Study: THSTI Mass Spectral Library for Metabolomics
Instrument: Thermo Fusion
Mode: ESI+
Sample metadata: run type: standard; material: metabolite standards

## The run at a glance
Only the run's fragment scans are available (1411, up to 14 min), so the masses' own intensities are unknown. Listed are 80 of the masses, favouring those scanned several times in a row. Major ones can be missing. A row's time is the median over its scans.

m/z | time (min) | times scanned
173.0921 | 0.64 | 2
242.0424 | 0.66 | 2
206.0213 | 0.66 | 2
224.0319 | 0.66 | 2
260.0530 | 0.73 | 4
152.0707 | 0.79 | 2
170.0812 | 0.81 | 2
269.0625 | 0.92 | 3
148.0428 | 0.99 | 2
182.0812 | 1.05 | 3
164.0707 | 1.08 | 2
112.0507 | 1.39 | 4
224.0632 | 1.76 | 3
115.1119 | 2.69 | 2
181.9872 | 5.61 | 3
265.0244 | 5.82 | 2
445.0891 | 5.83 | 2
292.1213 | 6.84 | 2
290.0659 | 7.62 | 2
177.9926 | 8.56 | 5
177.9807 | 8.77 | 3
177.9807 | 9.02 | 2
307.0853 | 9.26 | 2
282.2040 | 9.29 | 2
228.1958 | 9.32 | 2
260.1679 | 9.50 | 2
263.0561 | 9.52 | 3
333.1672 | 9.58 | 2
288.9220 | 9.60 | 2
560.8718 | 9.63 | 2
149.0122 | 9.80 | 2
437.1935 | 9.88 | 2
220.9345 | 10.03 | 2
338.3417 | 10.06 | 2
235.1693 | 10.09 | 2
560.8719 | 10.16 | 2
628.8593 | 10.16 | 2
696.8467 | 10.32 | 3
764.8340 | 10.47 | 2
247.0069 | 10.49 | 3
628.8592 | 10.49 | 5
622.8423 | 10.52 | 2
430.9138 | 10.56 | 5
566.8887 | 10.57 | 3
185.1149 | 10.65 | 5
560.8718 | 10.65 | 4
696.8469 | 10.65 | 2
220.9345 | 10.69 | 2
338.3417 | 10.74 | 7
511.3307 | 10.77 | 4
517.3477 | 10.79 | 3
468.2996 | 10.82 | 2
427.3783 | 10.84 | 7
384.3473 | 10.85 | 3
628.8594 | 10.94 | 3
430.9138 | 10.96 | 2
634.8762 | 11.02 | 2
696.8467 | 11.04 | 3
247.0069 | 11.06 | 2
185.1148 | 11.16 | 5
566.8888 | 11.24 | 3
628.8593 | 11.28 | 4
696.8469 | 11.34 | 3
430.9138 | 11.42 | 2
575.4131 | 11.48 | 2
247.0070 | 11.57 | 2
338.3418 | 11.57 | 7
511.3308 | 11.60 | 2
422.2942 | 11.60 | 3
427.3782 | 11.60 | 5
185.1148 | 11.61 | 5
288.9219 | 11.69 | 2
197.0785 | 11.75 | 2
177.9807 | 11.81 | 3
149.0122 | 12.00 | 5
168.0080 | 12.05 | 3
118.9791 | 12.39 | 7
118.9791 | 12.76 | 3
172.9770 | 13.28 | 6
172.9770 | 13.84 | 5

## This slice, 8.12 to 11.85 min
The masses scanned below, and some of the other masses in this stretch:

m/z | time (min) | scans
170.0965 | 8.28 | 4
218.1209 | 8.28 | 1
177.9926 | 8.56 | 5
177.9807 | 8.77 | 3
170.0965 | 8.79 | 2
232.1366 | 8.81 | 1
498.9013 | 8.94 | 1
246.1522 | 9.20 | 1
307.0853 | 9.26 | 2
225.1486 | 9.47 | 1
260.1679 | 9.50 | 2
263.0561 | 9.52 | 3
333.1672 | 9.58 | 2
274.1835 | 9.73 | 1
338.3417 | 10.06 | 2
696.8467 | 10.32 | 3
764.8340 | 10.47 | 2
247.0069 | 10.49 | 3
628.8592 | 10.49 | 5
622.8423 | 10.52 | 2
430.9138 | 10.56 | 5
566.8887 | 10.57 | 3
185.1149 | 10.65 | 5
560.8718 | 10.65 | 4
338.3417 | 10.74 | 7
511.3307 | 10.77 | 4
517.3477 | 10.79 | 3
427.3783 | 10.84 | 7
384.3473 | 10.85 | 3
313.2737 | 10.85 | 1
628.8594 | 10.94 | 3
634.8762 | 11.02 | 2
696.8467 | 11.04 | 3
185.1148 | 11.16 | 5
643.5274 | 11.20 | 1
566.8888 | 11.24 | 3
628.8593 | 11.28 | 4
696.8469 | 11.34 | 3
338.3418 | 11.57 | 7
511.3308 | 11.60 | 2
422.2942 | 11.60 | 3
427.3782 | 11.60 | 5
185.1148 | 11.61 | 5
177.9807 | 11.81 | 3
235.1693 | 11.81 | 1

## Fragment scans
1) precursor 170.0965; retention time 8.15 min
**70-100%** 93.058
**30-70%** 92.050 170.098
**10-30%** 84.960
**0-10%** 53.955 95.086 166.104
Ion formula C12H12N+; adduct and structure open. Estimated probability 1.00. Likely class: Benzene and substituted derivatives.
Peak formulas, by exact mass: 92.050: C6H6N+; 93.058: C6H7N+•; 170.098: C12H12N+ precursor

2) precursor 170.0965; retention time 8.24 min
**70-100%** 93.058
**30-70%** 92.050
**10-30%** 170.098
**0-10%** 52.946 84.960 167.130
Ion formula C12H12N+; adduct and structure open. Estimated probability 1.00. Likely class: Benzene and substituted derivatives.
Peak formulas, by exact mass: 92.050: C6H6N+; 93.058: C6H7N+•; 170.098: C12H12N+ precursor

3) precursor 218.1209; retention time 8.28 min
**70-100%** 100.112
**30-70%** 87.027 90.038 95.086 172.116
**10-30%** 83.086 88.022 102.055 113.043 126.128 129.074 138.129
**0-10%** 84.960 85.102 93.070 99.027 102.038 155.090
Tentatively 2-pentyl-1,3-thiazinane-4-carboxylic acid, CCCCCC1NC(C(=O)O)CCS1 (C10H19NO2S, [M+H]+). Estimated probability 0.52. Likely class: Carboxylic acids and derivatives.
Ranked candidates for C10H19NO2S [M+H]+: 2-pentyl-1,3-thiazinane-4-carboxylic acid, CCCCCC1NC(C(=O)O)CCS1 0.52; 2-pentan-2-yl-1,3-thiazinane-4-carboxylic acid, CCCC(C)C1NC(C(=O)O)CCS1 0.10; CC(C)CC1(C)NC(C(=O)O)CCS1 0.04; something else 0.34
Peak formulas, by exact mass: 83.086: C6H11+; 85.102: C6H13+; 87.027: C4H7S+; 88.022: C3H6NS+; 90.038: C3H8NS+; 93.070: C7H9+; 95.086: C7H11+; 99.027: C5H7S+; 100.112: C6H14N+; 102.038: C4H8NS+; 102.055: C4H8NO2+; 113.043: C6H9S+; 126.128: C8H16N+; 129.074: C7H13S+; 138.129: C9H16N+; 172.116: C9H18NS+

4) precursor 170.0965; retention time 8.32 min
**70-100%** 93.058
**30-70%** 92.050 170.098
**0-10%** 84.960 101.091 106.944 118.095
Ion formula C12H12N+; adduct and structure open. Estimated probability 1.00. Likely class: Benzene and substituted derivatives.
Peak formulas, by exact mass: 92.050: C6H6N+; 93.058: C6H7N+•; 170.098: C12H12N+ precursor

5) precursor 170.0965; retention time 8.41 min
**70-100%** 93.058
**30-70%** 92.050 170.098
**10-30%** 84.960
Ion formula C12H12N+; adduct and structure open. Estimated probability 1.00.
Peak formulas, by exact mass: 92.050: C6H6N+; 93.058: C6H7N+•; 170.098: C12H12N+ precursor

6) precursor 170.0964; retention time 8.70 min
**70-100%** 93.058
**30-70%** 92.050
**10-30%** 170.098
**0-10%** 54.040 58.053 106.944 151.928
Ion formula C12H12N+; adduct and structure open. Estimated probability 1.00. Likely class: Benzene and substituted derivatives.
Peak formulas, by exact mass: 92.050: C6H6N+; 93.058: C6H7N+•; 170.098: C12H12N+ precursor

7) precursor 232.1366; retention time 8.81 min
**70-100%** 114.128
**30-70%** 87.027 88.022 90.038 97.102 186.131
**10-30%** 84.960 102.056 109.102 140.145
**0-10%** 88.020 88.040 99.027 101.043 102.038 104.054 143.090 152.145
Tentatively 2-hexyl-1,3-thiazinane-4-carboxylic acid, CCCCCCC1NC(C(=O)O)CCS1 (C11H21NO2S, [M+H]+). Estimated probability 0.67. Likely class: Carboxylic acids and derivatives.
Ranked candidates for C11H21NO2S [M+H]+: 2-hexyl-1,3-thiazinane-4-carboxylic acid, CCCCCCC1NC(C(=O)O)CCS1 0.67; something else 0.33
Peak formulas, by exact mass: 87.027: C4H7S+; 88.022: C3H6NS+; 88.040: C3H6NO2+; 90.038: C3H8NS+; 97.102: C7H13+; 99.027: C5H7S+; 101.043: C5H9S+; 102.038: C4H8NS+; 102.056: C4H8NO2+; 104.054: C4H10NS+; 109.102: C8H13+; 114.128: C7H16N+; 140.145: C9H18N+; 143.090: C8H15S+; 152.145: C10H18N+; 186.131: C10H20NS+

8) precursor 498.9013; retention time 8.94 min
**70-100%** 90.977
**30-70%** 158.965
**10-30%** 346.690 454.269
Likely salt cluster ion. Estimated probability 0.65.

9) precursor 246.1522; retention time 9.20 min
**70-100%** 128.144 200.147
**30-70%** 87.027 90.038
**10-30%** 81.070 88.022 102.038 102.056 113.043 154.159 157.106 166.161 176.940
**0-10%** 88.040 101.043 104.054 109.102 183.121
Tentatively 2-heptyl-1,3-thiazinane-4-carboxylic acid, CCCCCCCC1NC(C(=O)O)CCS1 (C12H23NO2S, [M+H]+). Estimated probability 0.65. Likely class: Carboxylic acids and derivatives.
Ranked candidates for C12H23NO2S [M+H]+: 2-heptyl-1,3-thiazinane-4-carboxylic acid, CCCCCCCC1NC(C(=O)O)CCS1 0.65; 2-octyl-1,3-thiazolidine-4-carboxylic acid, CCCCCCCCC1NC(C(=O)O)CS1 0.05; something else 0.30
Peak formulas, by exact mass: 81.070: C6H9+; 87.027: C4H7S+; 88.022: C3H6NS+; 88.040: C3H6NO2+; 90.038: C3H8NS+; 101.043: C5H9S+; 102.038: C4H8NS+; 102.056: C4H8NO2+; 104.054: C4H10NS+; 109.102: C8H13+; 113.043: C6H9S+; 128.144: C8H18N+; 154.159: C10H20N+; 157.106: C9H17S+; 183.121: C11H19S+; 200.147: C11H22NS+

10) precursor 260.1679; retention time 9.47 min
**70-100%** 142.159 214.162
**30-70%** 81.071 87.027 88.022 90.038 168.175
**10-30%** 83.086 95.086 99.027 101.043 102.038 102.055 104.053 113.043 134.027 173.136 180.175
Ion C13H26NO2S+, likely [M+H]+ of C13H25NO2S; structure open. Estimated probability 0.83. Likely class: Carboxylic acids and derivatives.
Ranked candidates for C13H25NO2S [M+H]+: CCCCCCCCC1NC(C(=O)O)CCS1 (in silico) 0.08; CCCCCCC=CCNC(CCS)C(=O)O (in silico) 0.07; something else 0.85
Peak formulas, by exact mass: 81.071: C6H9+; 83.086: C6H11+; 87.027: C4H7S+; 88.022: C3H6NS+; 90.038: C3H8NS+; 95.086: C7H11+; 99.027: C5H7S+; 101.043: C5H9S+; 102.038: C4H8NS+; 102.055: C4H8NO2+; 104.053: C4H10NS+; 113.043: C6H9S+; 134.027: C4H8NO2S+; 142.159: C9H20N+; 168.175: C11H22N+; 173.136: C10H21S+; 180.175: C12H22N+; 214.162: C12H24NS+

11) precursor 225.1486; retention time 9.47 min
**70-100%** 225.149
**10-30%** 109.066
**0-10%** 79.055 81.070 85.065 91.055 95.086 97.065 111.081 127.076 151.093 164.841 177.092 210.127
Ion C13H21O3+, likely [M+H]+ of C13H20O3; structure open. Estimated probability 0.95. Likely class: Pyrans.
Peak formulas, by exact mass: 79.055: C6H7+; 81.070: C6H9+; 85.065: C5H9O+; 91.055: C7H7+; 95.086: C7H11+; 97.065: C6H9O+; 109.066: C7H9O+; 111.081: C7H11O+; 127.076: C7H11O2+; 177.092: C11H13O2+; 225.149: C13H21O3+ precursor

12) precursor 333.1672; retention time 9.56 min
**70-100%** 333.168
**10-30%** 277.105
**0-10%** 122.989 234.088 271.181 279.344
Ion formula C17H26NaO5+; adduct and structure open. Estimated probability 0.91.
Peak formulas, by exact mass: 277.105: C13H18NaO5+; 333.168: C17H26NaO5+ precursor

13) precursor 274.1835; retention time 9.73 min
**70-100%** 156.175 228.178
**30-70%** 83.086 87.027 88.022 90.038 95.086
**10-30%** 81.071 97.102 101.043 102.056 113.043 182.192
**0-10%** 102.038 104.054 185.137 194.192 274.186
Ion C14H28NO2S+, likely [M+H]+ of C14H27NO2S; structure open. Estimated probability 0.99. Likely class: Carboxylic acids and derivatives.
Ranked candidates for C14H27NO2S [M+H]+: CCCCCC=CCCCNC(CCS)C(=O)O 0.39; 2-nonyl-1,3-thiazinane-4-carboxylic acid, CCCCCCCCCC1NC(C(=O)O)CCS1 0.39; something else 0.22
Peak formulas, by exact mass: 81.071: C6H9+; 83.086: C6H11+; 87.027: C4H7S+; 88.022: C3H6NS+; 90.038: C3H8NS+; 95.086: C7H11+; 97.102: C7H13+; 101.043: C5H9S+; 102.038: C4H8NS+; 102.056: C4H8NO2+; 104.054: C4H10NS+; 113.043: C6H9S+; 156.175: C10H22N+; 185.137: C11H21S+; 194.192: C13H24N+; 228.178: C13H26NS+; 274.186: C14H28NO2S+ precursor

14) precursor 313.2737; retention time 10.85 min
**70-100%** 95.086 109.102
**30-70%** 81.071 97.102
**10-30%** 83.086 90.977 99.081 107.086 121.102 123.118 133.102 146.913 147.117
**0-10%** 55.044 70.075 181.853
Ion C19H37O3+, likely [M+H]+ of C19H36O3; structure open. Estimated probability 0.86. Likely class: Fatty Acyls.
Peak formulas, by exact mass: 81.071: C6H9+; 83.086: C6H11+; 95.086: C7H11+; 97.102: C7H13+; 99.081: C6H11O+; 107.086: C8H11+; 109.102: C8H13+; 121.102: C9H13+; 123.118: C9H15+; 133.102: C10H13+; 147.117: C11H15+

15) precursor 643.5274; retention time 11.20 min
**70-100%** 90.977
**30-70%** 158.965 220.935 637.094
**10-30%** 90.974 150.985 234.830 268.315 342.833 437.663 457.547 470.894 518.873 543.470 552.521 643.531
Likely inorganic or metal-containing ion. Estimated probability 0.65.

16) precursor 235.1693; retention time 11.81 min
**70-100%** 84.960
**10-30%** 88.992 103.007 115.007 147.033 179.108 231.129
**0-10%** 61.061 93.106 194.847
Tentative composition C15H23O2+. Some main peaks are unassigned, so the spectrum may be mixed.

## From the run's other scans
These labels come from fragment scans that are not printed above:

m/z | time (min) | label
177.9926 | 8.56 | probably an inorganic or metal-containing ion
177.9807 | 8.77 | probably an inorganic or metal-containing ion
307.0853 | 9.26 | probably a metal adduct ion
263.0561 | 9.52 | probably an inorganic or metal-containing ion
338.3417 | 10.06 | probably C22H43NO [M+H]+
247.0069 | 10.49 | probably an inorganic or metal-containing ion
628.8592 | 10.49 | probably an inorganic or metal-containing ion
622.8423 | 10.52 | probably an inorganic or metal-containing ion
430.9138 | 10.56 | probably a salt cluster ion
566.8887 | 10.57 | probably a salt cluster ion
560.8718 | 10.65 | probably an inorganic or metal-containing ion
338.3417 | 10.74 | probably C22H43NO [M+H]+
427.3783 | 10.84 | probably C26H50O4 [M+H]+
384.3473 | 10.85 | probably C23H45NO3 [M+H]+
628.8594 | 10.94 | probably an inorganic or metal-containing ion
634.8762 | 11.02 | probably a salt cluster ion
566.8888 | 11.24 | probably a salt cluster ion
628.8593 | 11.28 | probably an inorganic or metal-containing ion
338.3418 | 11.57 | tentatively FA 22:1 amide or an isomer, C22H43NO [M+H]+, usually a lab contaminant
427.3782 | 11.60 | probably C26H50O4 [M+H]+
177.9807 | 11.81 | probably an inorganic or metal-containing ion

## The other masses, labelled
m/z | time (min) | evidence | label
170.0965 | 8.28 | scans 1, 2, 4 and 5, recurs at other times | C12H12N+ (perhaps background, or a peak's tail)
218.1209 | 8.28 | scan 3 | tentatively 2-pentyl-1,3-thiazinane-4-carboxylic acid, C10H19NO2S [M+H]+
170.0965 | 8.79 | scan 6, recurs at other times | C12H12N+ (perhaps background, or a peak's tail)
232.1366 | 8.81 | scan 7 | tentatively 2-hexyl-1,3-thiazinane-4-carboxylic acid, C11H21NO2S [M+H]+
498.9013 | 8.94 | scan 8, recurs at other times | probably a salt cluster ion (perhaps background, or a peak's tail)
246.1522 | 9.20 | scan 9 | tentatively 2-heptyl-1,3-thiazinane-4-carboxylic acid, C12H23NO2S [M+H]+
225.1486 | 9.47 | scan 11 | probably C13H20O3 [M+H]+
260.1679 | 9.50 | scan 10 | probably C13H25NO2S [M+H]+
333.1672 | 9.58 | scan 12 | C17H26NaO5+
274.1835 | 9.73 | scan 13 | probably C14H27NO2S [M+H]+
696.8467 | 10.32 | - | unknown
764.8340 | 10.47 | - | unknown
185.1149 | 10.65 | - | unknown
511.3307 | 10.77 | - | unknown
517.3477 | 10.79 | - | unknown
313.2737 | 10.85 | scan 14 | probably C19H36O3 [M+H]+
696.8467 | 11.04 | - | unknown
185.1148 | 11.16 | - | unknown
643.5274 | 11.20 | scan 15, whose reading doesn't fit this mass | unknown
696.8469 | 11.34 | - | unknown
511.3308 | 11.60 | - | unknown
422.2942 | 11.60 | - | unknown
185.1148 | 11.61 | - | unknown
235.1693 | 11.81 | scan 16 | tentatively C15H23O2+ (the spectrum may be mixed)